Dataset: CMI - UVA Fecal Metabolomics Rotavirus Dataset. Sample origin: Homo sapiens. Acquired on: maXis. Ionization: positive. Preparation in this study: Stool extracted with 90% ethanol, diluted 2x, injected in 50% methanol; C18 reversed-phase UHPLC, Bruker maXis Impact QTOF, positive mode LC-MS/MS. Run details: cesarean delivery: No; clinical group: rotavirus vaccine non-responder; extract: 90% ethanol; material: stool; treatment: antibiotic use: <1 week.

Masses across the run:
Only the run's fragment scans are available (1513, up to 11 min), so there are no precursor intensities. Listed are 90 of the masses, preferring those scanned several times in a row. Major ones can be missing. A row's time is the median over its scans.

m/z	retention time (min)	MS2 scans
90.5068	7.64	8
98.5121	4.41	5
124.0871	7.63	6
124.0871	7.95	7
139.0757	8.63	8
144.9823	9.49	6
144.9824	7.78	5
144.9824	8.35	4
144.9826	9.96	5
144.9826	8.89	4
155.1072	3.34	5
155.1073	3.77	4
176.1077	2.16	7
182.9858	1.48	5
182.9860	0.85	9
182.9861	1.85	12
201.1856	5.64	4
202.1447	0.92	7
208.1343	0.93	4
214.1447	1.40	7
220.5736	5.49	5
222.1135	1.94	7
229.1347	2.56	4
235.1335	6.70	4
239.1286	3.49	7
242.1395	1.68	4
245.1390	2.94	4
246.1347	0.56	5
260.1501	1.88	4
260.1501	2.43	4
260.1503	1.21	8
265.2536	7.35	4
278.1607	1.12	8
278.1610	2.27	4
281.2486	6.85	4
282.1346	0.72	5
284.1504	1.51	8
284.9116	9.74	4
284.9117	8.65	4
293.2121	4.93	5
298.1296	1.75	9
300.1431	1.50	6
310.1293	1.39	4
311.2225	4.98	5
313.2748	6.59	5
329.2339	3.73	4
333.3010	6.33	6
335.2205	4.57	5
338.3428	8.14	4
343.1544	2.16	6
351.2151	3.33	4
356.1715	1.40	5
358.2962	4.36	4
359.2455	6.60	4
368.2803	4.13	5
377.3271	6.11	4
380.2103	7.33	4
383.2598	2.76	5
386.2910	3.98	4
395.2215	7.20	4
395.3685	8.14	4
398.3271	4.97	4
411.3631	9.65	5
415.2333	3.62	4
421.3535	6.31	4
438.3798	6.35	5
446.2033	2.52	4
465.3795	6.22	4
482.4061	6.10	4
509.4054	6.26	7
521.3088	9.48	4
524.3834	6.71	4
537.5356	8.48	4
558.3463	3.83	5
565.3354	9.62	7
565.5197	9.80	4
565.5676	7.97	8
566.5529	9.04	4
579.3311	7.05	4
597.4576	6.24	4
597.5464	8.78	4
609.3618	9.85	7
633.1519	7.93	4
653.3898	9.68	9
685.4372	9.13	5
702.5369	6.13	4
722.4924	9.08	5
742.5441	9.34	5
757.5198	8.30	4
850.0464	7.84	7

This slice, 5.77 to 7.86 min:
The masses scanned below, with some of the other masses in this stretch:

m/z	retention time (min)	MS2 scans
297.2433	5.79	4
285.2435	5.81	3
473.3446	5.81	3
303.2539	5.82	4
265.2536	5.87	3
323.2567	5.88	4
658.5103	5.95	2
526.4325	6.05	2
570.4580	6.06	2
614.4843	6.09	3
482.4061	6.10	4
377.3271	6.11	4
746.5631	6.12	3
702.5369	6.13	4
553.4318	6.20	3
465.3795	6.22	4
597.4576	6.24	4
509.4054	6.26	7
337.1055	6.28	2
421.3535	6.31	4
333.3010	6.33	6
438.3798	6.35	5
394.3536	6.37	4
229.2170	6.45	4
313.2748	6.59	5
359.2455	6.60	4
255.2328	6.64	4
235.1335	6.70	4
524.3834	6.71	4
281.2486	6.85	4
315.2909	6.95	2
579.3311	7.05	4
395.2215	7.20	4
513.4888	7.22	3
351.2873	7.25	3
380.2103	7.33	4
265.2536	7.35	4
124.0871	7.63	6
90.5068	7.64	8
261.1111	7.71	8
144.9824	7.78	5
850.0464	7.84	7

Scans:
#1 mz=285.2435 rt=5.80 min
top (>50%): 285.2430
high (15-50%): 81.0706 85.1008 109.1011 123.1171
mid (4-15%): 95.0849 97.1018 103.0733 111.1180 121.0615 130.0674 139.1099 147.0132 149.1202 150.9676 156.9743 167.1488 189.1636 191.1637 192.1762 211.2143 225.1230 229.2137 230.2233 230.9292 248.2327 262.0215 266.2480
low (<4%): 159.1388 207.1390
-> The ion is C17H33O3+. Estimated probability 0.98.
Peak assignments: 81.0706: C6H9+; 85.1008: C6H13+; 95.0849: C7H11+; 97.1018: C7H13+; 109.1011: C8H13+; 111.1180: C8H15+; 123.1171: C9H15+; 159.1388: C9H19O2+; 189.1636: C14H21+; 191.1637: C10H23O3+ (C7H10 lost); 285.2430: C17H33O3+ precursor

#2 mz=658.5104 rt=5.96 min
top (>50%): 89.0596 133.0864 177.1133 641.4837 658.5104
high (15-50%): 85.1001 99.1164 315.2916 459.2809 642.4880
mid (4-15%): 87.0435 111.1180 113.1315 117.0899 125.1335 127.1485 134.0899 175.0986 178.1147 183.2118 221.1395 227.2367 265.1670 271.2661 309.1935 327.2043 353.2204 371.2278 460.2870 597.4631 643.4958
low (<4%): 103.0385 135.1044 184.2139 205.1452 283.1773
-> The ion is C33H72NO11+. Estimated probability 0.99. Likely class: Organooxygen compounds.
Peak assignments: 87.0435: C4H7O2+; 89.0596: C4H9O2+; 99.1164: C7H15+; 103.0385: C4H7O3+; 111.1180: C8H15+; 125.1335: C9H17+; 127.1485: C9H19+; 133.0864: C6H13O3+; 177.1133: C8H17O4+; 183.2118: C13H27+; 221.1395: C10H21O5+; 227.2367: C15H31O+; 265.1670: C15H23NO3+•; 315.2916: C22H37N+•; 371.2278: C16H35O9+; 459.2809: C20H43O11+; 641.4837: C33H69O11+ (NH3 lost); 658.5104: C33H72NO11+ precursor

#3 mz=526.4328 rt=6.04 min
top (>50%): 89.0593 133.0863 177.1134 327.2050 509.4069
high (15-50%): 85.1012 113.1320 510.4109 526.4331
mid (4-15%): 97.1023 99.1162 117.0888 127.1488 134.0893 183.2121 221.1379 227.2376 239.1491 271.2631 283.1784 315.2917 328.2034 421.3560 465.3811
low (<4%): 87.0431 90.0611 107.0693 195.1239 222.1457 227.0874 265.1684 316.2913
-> C27H60NO8+; most likely C27H56O8 as [M+NH4]+. No structure assigned. Estimated probability 0.92. Likely class: Organooxygen compounds.
Peak assignments: 85.1012: C6H13+; 97.1023: C7H13+; 99.1162: C7H15+; 113.1320: C8H17+; 127.1488: C9H19+; 227.2376: C15H31O+; 239.1491: C10H23O6+; 271.2631: C17H35O2+; 465.3811: C25H53O7+ (C2H7NO lost); 509.4069: C27H57O8+ (NH3 lost); 526.4331: C27H60NO8+ precursor

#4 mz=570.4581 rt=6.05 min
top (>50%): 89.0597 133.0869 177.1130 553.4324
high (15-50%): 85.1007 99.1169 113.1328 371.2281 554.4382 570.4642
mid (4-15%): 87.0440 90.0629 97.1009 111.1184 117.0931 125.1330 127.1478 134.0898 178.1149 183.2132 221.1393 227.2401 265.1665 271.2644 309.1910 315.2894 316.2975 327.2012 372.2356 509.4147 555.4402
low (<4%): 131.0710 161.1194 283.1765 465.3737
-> C29H64NO9+; most likely C29H60O9 as [M+NH4]+. No structure assigned. Estimated probability 0.95. Likely class: Organooxygen compounds.
Peak assignments: 85.1007: C6H13+; 87.0440: C4H7O2+; 89.0597: C4H9O2+; 97.1009: C7H13+; 99.1169: C7H15+; 113.1328: C8H17+; 125.1330: C9H17+; 127.1478: C9H19+; 133.0869: C6H13O3+; 177.1130: C8H17O4+; 221.1393: C10H21O5+; 271.2644: C17H35O2+; 309.1910: C14H29O7+; 327.2012: C14H31O8+; 371.2281: C16H35O9+; 553.4324: C29H61O9+ (NH3 lost); 570.4642: C29H64NO9+ precursor
Chance of each structure for C29H60O9 [M+NH4]+: CCCCCCCCCCCCCOCCOCCOCCOCCOCCOCCOCCOCCO: 0.33; CC(C)CCCCCCCCCCOCCOCCOCCOCCOCCOCCOCCOCCO: 0.07; something else: 0.60

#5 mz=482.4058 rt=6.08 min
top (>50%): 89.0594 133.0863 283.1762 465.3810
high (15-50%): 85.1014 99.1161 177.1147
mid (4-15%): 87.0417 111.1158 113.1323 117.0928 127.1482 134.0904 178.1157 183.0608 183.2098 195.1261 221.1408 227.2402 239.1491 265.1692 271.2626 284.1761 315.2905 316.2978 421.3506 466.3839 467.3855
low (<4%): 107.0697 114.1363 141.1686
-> The ion is C25H56NO7+. Estimated probability 0.99. Likely class: Organooxygen compounds.
Peak assignments: 85.1014: C6H13+; 99.1161: C7H15+; 113.1323: C8H17+; 127.1482: C9H19+; 239.1491: C10H23O6+; 283.1762: C12H27O7+; 465.3810: C25H53O7+ (NH3 lost)

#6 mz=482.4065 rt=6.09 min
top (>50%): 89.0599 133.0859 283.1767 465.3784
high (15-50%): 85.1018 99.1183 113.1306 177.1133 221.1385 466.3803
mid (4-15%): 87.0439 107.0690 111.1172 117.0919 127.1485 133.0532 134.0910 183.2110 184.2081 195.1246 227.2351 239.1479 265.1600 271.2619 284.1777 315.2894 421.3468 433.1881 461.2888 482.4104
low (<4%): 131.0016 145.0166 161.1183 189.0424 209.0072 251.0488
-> C25H56NO7+; most likely C25H52O7 as [M+NH4]+. No structure assigned. Estimated probability 0.97. Likely class: Organooxygen compounds.
Peak assignments: 85.1018: C6H13+; 87.0439: C4H7O2+; 111.1172: C8H15+; 117.0919: C6H13O2+; 127.1485: C9H19+; 183.2110: C13H27+; 283.1767: C12H27O7+; 465.3784: C25H53O7+ (NH3 lost); 482.4104: C25H56NO7+ precursor

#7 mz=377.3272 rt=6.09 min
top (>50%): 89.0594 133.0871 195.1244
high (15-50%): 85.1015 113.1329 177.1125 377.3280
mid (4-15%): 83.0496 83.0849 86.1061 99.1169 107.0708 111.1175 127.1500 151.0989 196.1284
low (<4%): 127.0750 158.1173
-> C21H45O5+; most likely C21H44O5 as [M+H]+. No structure assigned. Estimated probability 0.98. Likely class: Organooxygen compounds.
Peak assignments: 83.0496: C5H7O+; 83.0849: C6H11+; 85.1015: C6H13+; 99.1169: C7H15+; 107.0708: C4H11O3+; 111.1175: C8H15+; 113.1329: C8H17+; 377.3280: C21H45O5+ precursor
Chance of each structure for C21H44O5 [M+H]+: 2-[2-[2-(2-tridecoxyethoxy)ethoxy]ethoxy]ethanol, CCCCCCCCCCCCCOCCOCCOCCOCCO: 0.43; 2-[2-[2-[2-(11-methyldodecoxy)ethoxy]ethoxy]ethoxy]ethanol, CC(C)CCCCCCCCCCOCCOCCOCCOCCO: 0.05; something else: 0.52

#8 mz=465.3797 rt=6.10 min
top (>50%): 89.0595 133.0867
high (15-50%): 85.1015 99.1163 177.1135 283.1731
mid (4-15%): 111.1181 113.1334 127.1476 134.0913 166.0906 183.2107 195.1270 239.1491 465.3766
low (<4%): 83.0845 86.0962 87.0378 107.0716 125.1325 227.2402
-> C25H53O7+; most likely C25H52O7 as [M+H]+. No structure assigned. Estimated probability 0.97. Likely class: Organooxygen compounds.
Peak assignments: 85.1015: C6H13+; 99.1163: C7H15+; 113.1334: C8H17+; 127.1476: C9H19+; 183.2107: C13H27+; 239.1491: C10H23O6+; 465.3766: C25H53O7+ precursor

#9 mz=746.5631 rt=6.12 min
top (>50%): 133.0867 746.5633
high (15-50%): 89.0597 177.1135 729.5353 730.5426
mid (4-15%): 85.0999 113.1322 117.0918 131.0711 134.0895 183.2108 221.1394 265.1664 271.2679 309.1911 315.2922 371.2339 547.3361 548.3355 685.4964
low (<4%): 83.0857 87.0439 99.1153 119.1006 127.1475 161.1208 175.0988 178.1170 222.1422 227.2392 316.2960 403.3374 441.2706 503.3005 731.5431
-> C37H80NO13+; most likely C37H76O13 as [M+NH4]+. No structure assigned. Estimated probability 0.94. Likely class: Organooxygen compounds.
Peak assignments: 83.0857: C6H11+; 87.0439: C4H7O2+; 89.0597: C4H9O2+; 113.1322: C8H17+; 117.0918: C6H13O2+; 127.1475: C9H19+; 131.0711: C6H11O3+; 133.0867: C6H13O3+; 183.2108: C13H27+; 221.1394: C10H21O5+; 309.1911: C14H29O7+; 315.2922: C22H37N+•; 403.3374: C30H43+; 729.5353: C37H77O13+ (NH3 lost); 746.5633: C37H80NO13+ precursor
Chance of each structure for C37H76O13 [M+NH4]+: CCCCCCCCCCCCCOCCOCCOCCOCCOCCOCCOCCOCCOCCOCCOCCOCCO: 0.34; CC(C)CCCCCCCCCCOCCOCCOCCOCCOCCOCCOCCOCCOCCOCCOCCOCCO: 0.06; something else: 0.60

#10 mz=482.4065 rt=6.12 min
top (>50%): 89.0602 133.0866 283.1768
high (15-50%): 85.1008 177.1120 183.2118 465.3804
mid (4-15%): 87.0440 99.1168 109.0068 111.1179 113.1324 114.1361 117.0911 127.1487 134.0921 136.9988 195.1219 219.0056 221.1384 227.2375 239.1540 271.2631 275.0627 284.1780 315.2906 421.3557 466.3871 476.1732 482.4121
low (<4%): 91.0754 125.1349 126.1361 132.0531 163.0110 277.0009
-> C25H56NO7+; most likely C25H52O7 as [M+NH4]+. No structure assigned. Estimated probability 0.97. Likely class: Organooxygen compounds.
Peak assignments: 85.1008: C6H13+; 87.0440: C4H7O2+; 99.1168: C7H15+; 111.1179: C8H15+; 113.1324: C8H17+; 117.0911: C6H13O2+; 127.1487: C9H19+; 183.2118: C13H27+; 227.2375: C15H31O+; 465.3804: C25H53O7+ (NH3 lost)

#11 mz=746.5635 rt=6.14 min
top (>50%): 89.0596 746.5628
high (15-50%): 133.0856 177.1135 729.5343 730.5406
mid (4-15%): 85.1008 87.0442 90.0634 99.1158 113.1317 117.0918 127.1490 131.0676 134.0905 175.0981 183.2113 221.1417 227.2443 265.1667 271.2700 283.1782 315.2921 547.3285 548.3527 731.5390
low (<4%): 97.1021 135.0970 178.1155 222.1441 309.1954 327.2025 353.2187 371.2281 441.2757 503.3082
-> The ion is C37H80NO13+. Estimated probability 0.96. Likely class: Organooxygen compounds.
Peak assignments: 85.1008: C6H13+; 87.0442: C4H7O2+; 89.0596: C4H9O2+; 97.1021: C7H13+; 113.1317: C8H17+; 117.0918: C6H13O2+; 127.1490: C9H19+; 133.0856: C6H13O3+; 183.2113: C13H27+; 221.1417: C13H19NO2+•; 265.1667: C15H23NO3+•; 315.2921: C22H37N+•; 327.2025: C14H31O8+; 353.2187: C16H33O8+; 371.2281: C16H35O9+; 503.3082: C22H47O12+; 729.5343: C37H77O13+ (NH3 lost); 746.5628: C37H80NO13+ precursor

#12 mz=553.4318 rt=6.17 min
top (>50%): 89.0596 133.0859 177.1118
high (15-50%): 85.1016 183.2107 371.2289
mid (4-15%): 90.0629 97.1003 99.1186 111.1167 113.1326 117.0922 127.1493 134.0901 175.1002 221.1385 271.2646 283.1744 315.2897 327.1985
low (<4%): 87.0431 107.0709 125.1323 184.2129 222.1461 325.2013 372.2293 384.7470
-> C29H61O9+; most likely C29H60O9 as [M+H]+. No structure assigned. Estimated probability 0.95. Likely class: Organooxygen compounds.
Peak assignments: 85.1016: C6H13+; 89.0596: C4H9O2+; 111.1167: C8H15+; 113.1326: C8H17+; 117.0922: C6H13O2+; 127.1493: C9H19+; 133.0859: C6H13O3+; 177.1118: C8H17O4+; 183.2107: C13H27+; 221.1385: C10H21O5+; 271.2646: C17H35O2+; 315.2897: C19H39O3+; 371.2289: C16H35O9+
Chance of each structure for C29H60O9 [M+H]+: CCCCCCCCCCCCCOCCOCCOCCOCCOCCOCCOCCOCCO: 0.36; CC(C)CCCCCCCCCCOCCOCCOCCOCCOCCOCCOCCOCCO: 0.05; something else: 0.59

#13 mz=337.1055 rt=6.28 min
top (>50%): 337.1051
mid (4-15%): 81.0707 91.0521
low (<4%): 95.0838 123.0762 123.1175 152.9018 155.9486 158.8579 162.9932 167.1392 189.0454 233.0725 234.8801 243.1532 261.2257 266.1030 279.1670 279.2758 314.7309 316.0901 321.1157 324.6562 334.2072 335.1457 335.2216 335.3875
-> Best ion formula, uncertain: C18H18NaO5+.

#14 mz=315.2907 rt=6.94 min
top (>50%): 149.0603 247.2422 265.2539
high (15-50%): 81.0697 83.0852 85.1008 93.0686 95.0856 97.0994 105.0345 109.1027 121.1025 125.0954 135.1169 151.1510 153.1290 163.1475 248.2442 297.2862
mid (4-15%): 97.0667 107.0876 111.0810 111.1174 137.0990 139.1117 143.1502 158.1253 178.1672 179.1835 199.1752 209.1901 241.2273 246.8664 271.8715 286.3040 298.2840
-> The ion is C19H39O3+. Another ion of the same compound would help confirm this.

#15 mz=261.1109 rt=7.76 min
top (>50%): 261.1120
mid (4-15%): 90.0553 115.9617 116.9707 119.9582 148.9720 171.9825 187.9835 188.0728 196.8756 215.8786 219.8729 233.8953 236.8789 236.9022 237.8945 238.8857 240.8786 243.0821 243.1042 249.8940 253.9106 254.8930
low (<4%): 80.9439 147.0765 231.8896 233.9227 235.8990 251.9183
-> Fragments with one fitting formula: 90.0553 C3H8NO2+. No confident formula. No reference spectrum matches.

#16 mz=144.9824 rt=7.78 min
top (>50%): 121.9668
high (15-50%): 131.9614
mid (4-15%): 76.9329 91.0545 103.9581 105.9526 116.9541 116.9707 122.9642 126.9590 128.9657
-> Reads as inorganic or metal-containing ion. Estimated probability 0.80.

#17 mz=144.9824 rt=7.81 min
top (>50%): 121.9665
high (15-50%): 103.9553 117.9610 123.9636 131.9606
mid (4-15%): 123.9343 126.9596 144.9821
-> Reads as inorganic or metal-containing ion. Estimated probability 0.80.

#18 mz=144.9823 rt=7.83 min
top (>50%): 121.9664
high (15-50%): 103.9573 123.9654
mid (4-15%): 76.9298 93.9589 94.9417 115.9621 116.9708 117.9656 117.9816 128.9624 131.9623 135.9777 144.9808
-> Reads as inorganic or metal-containing ion. Estimated probability 0.80.

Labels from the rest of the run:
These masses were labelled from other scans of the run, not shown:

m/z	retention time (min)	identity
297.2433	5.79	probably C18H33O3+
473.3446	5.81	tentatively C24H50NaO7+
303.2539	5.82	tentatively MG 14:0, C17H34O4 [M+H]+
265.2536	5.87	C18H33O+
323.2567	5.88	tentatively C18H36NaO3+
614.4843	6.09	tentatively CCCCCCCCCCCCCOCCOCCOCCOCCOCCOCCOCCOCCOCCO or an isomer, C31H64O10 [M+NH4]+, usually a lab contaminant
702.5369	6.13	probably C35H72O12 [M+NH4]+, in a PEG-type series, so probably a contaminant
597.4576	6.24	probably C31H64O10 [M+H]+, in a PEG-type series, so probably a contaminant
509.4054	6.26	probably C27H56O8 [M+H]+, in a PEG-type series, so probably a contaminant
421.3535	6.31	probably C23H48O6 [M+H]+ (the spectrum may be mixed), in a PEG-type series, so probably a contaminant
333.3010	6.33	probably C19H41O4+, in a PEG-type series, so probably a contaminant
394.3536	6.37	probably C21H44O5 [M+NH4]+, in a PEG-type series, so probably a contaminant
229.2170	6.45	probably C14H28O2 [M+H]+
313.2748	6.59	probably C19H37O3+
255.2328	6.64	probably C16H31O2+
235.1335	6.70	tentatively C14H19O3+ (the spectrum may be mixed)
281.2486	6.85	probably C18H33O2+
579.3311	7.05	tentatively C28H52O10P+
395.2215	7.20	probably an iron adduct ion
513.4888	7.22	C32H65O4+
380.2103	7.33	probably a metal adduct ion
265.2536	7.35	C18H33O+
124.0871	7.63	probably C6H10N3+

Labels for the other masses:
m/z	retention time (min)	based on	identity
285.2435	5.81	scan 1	C17H33O3+
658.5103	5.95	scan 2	C33H72NO11+, in a PEG-type series, so probably a contaminant
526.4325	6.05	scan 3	probably C27H56O8 [M+NH4]+, in a PEG-type series, so probably a contaminant
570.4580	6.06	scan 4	probably C29H60O9 [M+NH4]+, in a PEG-type series, so probably a contaminant
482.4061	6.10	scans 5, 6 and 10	probably C25H52O7 [M+NH4]+, in a PEG-type series, so probably a contaminant
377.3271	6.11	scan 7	probably C21H44O5 [M+H]+, in a PEG-type series, so probably a contaminant
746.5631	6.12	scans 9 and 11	probably C37H76O13 [M+NH4]+, in a PEG-type series, so probably a contaminant
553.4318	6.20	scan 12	probably C29H60O9 [M+H]+, in a PEG-type series, so probably a contaminant
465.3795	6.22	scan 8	probably C25H52O7 [M+H]+, in a PEG-type series, so probably a contaminant
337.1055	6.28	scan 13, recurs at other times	tentatively C18H18NaO5+ (perhaps background, or a peak's tail)
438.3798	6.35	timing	probably [M+NH4]+ of the molecule that gives 421.3535 (C23H48O6), in a PEG-type series, so probably a contaminant
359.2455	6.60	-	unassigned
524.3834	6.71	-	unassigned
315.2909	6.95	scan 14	probably C19H39O3+
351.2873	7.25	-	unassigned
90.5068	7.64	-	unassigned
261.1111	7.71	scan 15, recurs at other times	unassigned (perhaps background, or a peak's tail)
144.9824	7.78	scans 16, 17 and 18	probably an inorganic or metal-containing ion
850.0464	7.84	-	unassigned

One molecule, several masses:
- At 6.31 min, 2 masses probably come from one molecule, C23H48O6, in a PEG-type series, so probably a contaminant: 421.3535 [M+H]+ and 438.3798 [M+NH4]+.